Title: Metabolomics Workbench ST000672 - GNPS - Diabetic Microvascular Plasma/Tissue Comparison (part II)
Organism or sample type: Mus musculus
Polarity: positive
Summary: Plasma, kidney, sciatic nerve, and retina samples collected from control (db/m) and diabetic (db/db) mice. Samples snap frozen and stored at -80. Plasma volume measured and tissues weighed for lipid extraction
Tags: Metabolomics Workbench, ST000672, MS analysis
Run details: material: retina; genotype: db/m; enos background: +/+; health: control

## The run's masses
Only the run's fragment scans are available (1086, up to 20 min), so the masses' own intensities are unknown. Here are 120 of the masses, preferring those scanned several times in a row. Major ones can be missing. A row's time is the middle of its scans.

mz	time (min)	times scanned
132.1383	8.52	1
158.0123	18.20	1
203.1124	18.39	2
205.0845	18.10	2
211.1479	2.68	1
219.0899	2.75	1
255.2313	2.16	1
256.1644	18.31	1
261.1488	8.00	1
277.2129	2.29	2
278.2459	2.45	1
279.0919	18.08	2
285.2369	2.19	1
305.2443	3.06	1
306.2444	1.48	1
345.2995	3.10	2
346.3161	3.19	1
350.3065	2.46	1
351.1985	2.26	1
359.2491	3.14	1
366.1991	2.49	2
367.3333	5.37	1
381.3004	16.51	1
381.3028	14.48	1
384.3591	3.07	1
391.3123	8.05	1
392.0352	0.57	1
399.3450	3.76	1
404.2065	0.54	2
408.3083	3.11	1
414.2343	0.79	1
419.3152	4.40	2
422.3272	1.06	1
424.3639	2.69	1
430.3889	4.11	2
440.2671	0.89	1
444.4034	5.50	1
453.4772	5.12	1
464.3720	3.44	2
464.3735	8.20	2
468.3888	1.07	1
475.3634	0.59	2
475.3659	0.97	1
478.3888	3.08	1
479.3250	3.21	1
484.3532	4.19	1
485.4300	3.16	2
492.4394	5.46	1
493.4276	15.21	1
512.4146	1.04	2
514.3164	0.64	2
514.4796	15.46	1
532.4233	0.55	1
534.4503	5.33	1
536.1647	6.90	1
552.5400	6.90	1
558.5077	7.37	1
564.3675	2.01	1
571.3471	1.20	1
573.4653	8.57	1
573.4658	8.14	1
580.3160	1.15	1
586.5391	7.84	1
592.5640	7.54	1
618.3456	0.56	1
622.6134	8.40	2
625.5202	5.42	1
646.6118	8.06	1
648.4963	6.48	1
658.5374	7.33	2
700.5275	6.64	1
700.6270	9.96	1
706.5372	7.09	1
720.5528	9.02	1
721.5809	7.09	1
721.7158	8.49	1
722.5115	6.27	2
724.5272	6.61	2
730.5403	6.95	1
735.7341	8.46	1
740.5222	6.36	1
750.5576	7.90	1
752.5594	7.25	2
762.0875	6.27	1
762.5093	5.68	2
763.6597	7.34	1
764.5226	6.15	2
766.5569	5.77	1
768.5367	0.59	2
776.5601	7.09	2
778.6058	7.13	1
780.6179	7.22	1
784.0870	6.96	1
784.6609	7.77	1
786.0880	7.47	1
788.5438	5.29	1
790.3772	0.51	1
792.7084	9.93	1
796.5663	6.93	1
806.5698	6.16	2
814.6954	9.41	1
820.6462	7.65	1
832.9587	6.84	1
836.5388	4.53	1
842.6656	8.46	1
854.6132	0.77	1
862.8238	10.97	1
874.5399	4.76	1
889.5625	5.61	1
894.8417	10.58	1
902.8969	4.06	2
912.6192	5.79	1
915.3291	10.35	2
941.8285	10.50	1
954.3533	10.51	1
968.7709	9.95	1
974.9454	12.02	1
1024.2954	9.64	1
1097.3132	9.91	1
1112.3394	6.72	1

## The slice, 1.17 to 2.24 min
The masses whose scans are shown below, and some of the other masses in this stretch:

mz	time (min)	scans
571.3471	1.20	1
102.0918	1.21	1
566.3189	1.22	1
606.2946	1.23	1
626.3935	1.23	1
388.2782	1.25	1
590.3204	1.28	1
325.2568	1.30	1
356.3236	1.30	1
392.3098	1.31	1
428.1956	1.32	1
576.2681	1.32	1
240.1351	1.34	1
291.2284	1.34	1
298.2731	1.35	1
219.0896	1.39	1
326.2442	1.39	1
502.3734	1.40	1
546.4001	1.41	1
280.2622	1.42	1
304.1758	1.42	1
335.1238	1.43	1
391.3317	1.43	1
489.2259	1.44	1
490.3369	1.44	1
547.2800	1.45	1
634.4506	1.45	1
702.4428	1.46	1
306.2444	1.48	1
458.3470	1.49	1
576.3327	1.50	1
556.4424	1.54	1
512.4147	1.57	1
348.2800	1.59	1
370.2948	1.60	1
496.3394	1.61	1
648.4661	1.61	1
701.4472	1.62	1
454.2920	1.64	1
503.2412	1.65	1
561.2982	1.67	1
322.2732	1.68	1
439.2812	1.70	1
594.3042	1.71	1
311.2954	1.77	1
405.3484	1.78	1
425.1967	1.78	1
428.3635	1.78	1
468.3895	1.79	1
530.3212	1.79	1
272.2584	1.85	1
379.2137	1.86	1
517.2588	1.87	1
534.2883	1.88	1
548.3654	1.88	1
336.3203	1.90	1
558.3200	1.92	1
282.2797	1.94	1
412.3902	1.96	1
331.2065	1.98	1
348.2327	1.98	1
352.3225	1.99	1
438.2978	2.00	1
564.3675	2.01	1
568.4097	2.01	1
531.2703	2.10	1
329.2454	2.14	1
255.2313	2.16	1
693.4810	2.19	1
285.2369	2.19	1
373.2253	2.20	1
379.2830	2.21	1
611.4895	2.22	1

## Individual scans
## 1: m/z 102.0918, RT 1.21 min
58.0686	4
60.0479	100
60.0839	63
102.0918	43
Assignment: Best ion formula, uncertain: C5H12NO+.

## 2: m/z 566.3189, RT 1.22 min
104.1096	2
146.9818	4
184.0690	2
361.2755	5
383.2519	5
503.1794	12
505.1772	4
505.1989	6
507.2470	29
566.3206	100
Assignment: Best ion formula, uncertain: C28H50NNaO7P+. Estimated probability 0.57. Likely class: Glycerophospholipids.

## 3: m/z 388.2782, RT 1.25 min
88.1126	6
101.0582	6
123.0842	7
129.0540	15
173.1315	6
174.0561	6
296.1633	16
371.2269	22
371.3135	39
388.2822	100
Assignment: Small ions: 88.1126 C5H14N+.

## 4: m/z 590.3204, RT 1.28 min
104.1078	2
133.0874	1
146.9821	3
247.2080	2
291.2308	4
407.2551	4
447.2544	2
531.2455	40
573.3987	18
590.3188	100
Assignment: Probably LPC 22:6, C30H50NO7P, as [M+Na]+. Estimated probability 0.74.

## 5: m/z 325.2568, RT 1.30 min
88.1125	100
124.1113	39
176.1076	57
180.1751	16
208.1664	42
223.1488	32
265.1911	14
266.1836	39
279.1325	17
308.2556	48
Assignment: Precursor loses C3H9N to 266.1836. Small ions: 88.1125 C5H14N+.

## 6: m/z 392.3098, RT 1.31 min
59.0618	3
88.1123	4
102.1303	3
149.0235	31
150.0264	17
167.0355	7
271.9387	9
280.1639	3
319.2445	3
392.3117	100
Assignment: Best ion formula, uncertain: C22H43NNaO3+. Another ion of the same compound would help confirm this.

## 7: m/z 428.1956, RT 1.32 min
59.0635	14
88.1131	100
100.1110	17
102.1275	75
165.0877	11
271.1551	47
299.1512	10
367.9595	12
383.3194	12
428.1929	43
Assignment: Small ions: 102.1275 C6H16N+, 100.1110 C6H14N+, 88.1131 C5H14N+.

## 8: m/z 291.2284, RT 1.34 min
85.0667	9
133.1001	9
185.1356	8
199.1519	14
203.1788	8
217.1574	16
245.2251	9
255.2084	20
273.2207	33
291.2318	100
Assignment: Best ion formula, uncertain: C17H32NaO2+. Estimated probability 0.66.

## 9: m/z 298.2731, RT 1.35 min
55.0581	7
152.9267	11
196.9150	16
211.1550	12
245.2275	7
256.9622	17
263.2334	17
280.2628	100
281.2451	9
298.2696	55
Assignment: Tentative formulas, best first: C18H36NO2+, score 0.89. Top candidate: [M+H]+ of C18H35NO2. Precursor loses H2O to 280.2628.

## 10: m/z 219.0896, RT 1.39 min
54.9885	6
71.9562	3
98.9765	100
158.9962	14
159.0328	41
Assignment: Reads as metal adduct ion. Estimated probability 0.71.

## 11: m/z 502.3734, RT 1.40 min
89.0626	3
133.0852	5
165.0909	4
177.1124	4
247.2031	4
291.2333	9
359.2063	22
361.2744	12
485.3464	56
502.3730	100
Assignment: Likely formula C27H48O7 ([M+NH4]+, ion C27H52NO7+). Estimated probability 0.89. Likely class: Benzene and substituted derivatives.
Structure candidates for C27H48O7 [M+NH4]+, most likely first: 13% CCCCCCC(C)(C)c1ccc(OCCOCCOCCOCCOCCOCCO)cc1; 12% CCCCCCCCCc1ccc(OCCOCCOCCOCCOCCOCCO)cc1; 75% none of these

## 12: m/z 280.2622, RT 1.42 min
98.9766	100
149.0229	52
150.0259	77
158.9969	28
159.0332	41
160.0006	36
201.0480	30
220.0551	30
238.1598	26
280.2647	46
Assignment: Best ion formula, uncertain: C18H34NO+. A better scan would help confirm this. Some main peaks are unassigned, so the spectrum may be mixed.

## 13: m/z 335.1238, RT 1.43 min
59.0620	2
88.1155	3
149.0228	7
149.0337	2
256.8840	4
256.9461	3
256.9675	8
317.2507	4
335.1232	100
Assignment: Composition C19H20NaO4+; not identified further. Another ion of the same compound would help confirm this.

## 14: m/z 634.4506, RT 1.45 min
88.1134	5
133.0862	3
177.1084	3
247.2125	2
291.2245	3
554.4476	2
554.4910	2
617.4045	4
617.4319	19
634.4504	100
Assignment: Composition C33H64NO10+; not identified further. A better scan would help confirm this.

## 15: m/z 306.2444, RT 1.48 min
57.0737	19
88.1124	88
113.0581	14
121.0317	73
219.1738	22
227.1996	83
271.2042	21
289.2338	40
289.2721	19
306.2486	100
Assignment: Small ions: 88.1124 C5H14N+.

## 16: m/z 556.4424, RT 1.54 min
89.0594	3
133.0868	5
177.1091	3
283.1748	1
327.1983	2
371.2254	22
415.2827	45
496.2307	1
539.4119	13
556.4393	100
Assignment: Composition C28H62NO9+; not identified further.

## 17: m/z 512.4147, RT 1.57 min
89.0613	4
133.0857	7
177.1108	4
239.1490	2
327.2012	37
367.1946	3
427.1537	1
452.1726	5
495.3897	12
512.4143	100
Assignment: Best ion formula, uncertain: C26H58NO8+. A better scan would help confirm this. Estimated probability 0.68.
Structure candidates for C26H54O8 [M+NH4]+, most likely first: 41% Dodecylheptaglycol, CCCCCCCCCCCCOCCOCCOCCOCCOCCOCCOCCO; 59% none of these

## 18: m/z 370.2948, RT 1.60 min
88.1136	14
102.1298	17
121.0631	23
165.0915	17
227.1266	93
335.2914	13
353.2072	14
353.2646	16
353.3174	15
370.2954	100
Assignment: Best ion formula, uncertain: C21H40NO4+. A better scan would help confirm this.

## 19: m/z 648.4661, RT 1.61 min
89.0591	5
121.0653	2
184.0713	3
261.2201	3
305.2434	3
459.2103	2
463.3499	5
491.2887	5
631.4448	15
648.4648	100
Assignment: Composition C34H66NO10+; not identified further. A better scan would help confirm this. Estimated probability 0.93.

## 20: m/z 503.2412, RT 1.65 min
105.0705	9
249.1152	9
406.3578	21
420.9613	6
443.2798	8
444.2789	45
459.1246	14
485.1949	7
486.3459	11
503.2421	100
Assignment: Small ions: 105.0705 C8H9+.

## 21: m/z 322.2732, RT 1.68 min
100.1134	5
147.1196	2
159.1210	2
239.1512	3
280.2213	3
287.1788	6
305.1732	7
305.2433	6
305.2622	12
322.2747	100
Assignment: Best ion formula, uncertain: C20H36NO2+.

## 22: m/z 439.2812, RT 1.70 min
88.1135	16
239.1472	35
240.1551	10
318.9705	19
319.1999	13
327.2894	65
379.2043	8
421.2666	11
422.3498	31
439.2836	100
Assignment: Best ion formula, uncertain: C21H44O7P+. A better scan would help confirm this.

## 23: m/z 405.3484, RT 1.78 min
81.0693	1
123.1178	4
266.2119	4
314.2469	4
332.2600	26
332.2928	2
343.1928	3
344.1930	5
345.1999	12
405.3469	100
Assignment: [M+H]+ of C25H44N2O2; a weak lead is CCCCCCCCCCC=CC1CC(=O)N(C2CC(C)(C)NC(C)(C)C2)C1=O or something close to it. Estimated probability 0.51.

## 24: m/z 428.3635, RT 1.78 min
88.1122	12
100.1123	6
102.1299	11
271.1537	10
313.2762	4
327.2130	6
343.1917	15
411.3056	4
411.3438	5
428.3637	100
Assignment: Small ions: 100.1123 C6H14N+, 88.1122 C5H14N+.

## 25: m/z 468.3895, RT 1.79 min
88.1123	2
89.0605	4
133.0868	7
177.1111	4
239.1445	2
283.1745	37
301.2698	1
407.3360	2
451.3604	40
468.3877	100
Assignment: [M+NH4]+ of C24H50O7; a weak lead is Hexaethylene glycol monododecyl ether, CCCCCCCCCCCCOCCOCCOCCOCCOCCOCCO or something close to it. Estimated probability 0.51. Likely class: Organooxygen compounds.
Structure candidates for C24H50O7 [M+NH4]+, most likely first: 27% Hexaethylene glycol monododecyl ether, CCCCCCCCCCCCOCCOCCOCCOCCOCCOCCO; 4% CCCCCCCCCCC(C)OCCOCCOCCOCCOCCOCCO (in silico); 3% CCCCCCCC(CCCC)OCCOCCOCCOCCOCCOCCO; 66% none of these

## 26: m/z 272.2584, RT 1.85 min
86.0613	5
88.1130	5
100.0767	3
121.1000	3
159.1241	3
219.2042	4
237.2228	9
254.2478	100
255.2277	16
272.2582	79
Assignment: Best ion formula, uncertain: C16H34NO2+. Another ion of the same compound would help confirm this. Estimated probability 0.63.

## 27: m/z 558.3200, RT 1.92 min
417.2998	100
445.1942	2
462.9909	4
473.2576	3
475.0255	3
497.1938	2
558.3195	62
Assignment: Best ion formula, uncertain: C28H49NO8P+. A better scan would help confirm this. Estimated probability 0.69.

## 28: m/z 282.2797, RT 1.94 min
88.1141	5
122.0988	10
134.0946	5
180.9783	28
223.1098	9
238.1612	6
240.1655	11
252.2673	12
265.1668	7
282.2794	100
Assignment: Composition C18H36NO+; not identified further. A better scan would help confirm this.

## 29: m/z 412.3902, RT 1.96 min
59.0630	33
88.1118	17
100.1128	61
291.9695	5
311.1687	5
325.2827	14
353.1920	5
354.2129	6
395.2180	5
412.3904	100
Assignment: Small ions: 100.1128 C6H14N+, 88.1118 C5H14N+.

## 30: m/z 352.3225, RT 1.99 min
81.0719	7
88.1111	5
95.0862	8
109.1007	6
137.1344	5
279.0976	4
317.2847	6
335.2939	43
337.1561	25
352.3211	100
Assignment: Best ion formula, uncertain: C22H42NO2+. A better scan would help confirm this. Estimated probability 0.84.

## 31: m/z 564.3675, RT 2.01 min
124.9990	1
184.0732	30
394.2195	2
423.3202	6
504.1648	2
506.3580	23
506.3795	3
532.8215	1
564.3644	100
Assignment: Probably PC 20:1, C28H54NO8P, as [M+H]+. Estimated probability 0.83.

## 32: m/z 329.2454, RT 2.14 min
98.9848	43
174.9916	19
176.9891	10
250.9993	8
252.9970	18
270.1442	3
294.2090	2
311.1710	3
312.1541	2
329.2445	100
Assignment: Best ion formula, uncertain: C20H34NaO2+. Another ion of the same compound would help confirm this.

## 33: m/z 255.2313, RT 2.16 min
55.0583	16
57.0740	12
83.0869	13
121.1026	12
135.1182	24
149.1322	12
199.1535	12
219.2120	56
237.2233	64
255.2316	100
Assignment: Composition C16H31O2+; not identified further.

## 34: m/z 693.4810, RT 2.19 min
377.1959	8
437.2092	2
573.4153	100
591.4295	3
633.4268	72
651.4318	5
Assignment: Tentative formulas, best first: C38H71NaO7P+, score 0.08.

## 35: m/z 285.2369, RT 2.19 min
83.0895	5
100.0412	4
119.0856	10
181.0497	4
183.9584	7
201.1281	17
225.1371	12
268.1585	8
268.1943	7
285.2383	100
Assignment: Unknown.

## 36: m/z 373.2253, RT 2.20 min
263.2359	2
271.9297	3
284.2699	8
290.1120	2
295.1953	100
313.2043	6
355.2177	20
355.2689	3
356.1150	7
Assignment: Tentative formulas, best first: C19H34ClN2O3+, score 0.11. Precursor loses H2O to 355.2177.

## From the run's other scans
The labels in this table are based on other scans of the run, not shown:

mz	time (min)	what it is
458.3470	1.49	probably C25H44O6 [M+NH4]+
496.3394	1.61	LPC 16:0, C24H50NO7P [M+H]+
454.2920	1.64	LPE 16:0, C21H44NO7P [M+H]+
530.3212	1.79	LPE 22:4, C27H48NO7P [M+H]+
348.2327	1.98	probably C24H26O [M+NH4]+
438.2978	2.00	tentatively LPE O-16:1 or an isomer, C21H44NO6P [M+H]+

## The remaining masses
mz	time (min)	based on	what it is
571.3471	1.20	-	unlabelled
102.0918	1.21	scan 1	tentatively C5H12NO+
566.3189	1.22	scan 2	tentatively C28H50NNaO7P+
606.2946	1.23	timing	probably [M+K]+ of the molecule that gives 590.3204 (likely LPC 22:6)
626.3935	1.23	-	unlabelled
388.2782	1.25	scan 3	unlabelled
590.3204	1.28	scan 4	likely LPC 22:6, C30H50NO7P [M+Na]+
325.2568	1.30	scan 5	unlabelled
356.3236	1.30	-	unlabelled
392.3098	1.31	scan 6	tentatively C22H43NNaO3+
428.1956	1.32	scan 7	unlabelled
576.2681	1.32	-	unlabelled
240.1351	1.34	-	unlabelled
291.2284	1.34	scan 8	tentatively C17H32NaO2+
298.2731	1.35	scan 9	unlabelled
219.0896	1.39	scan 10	probably a metal adduct ion
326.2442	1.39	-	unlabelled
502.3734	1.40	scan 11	probably C27H48O7 [M+NH4]+
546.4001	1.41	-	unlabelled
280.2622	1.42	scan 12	tentatively C18H34NO+ (the spectrum may be mixed)
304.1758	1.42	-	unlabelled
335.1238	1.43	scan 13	probably C19H20NaO4+
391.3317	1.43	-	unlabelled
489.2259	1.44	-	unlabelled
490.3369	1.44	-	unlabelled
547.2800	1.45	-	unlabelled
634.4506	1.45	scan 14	probably C33H64NO10+
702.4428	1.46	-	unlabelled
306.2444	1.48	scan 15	unlabelled
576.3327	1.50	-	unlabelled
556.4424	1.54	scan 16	probably C28H62NO9+, in a PEG-type series, so probably a contaminant
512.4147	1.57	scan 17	tentatively C26H58NO8+, in a PEG-type series, so probably a contaminant
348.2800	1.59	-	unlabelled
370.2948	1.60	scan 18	tentatively C21H40NO4+
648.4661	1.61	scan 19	probably C34H66NO10+
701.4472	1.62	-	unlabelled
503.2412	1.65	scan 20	unlabelled
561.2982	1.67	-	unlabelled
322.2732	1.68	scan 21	tentatively C20H36NO2+
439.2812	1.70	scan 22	tentatively C21H44O7P+
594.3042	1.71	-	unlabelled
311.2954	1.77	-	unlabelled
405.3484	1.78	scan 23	tentatively CCCCCCCCCCC=CC1CC(=O)N(C2CC(C)(C)NC(C)(C)C2)C1=O or an isomer, C25H44N2O2 [M+H]+
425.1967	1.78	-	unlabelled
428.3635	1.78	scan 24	unlabelled
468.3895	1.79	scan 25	tentatively Hexaethylene glycol monododecyl ether or an isomer, C24H50O7 [M+NH4]+, usually a lab contaminant
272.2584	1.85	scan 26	tentatively C16H34NO2+
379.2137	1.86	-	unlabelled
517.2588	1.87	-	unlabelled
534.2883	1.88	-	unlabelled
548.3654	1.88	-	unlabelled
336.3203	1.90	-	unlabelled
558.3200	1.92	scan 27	tentatively C28H49NO8P+
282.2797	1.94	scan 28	probably C18H36NO+
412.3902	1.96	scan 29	unlabelled
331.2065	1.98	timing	probably [M+H]+ of the molecule that gives 348.2327 (C24H26O)
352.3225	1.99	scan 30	tentatively C22H42NO2+
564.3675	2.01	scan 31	likely PC 20:1, C28H54NO8P [M+H]+
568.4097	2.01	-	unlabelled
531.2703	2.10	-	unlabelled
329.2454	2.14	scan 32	tentatively C20H34NaO2+
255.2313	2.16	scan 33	probably C16H31O2+
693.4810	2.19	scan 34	unlabelled
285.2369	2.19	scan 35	unlabelled
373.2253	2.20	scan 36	unlabelled
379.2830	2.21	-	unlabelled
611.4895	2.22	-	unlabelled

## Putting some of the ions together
- At 1.28 min, 2 masses probably come from one molecule, likely LPC 22:6 (C30H50NO7P): 590.3204 [M+Na]+ and 606.2946 [M+K]+.
- At 1.98 min, 2 masses probably come from one molecule, C24H26O: 348.2327 [M+NH4]+ and 331.2065 [M+H]+.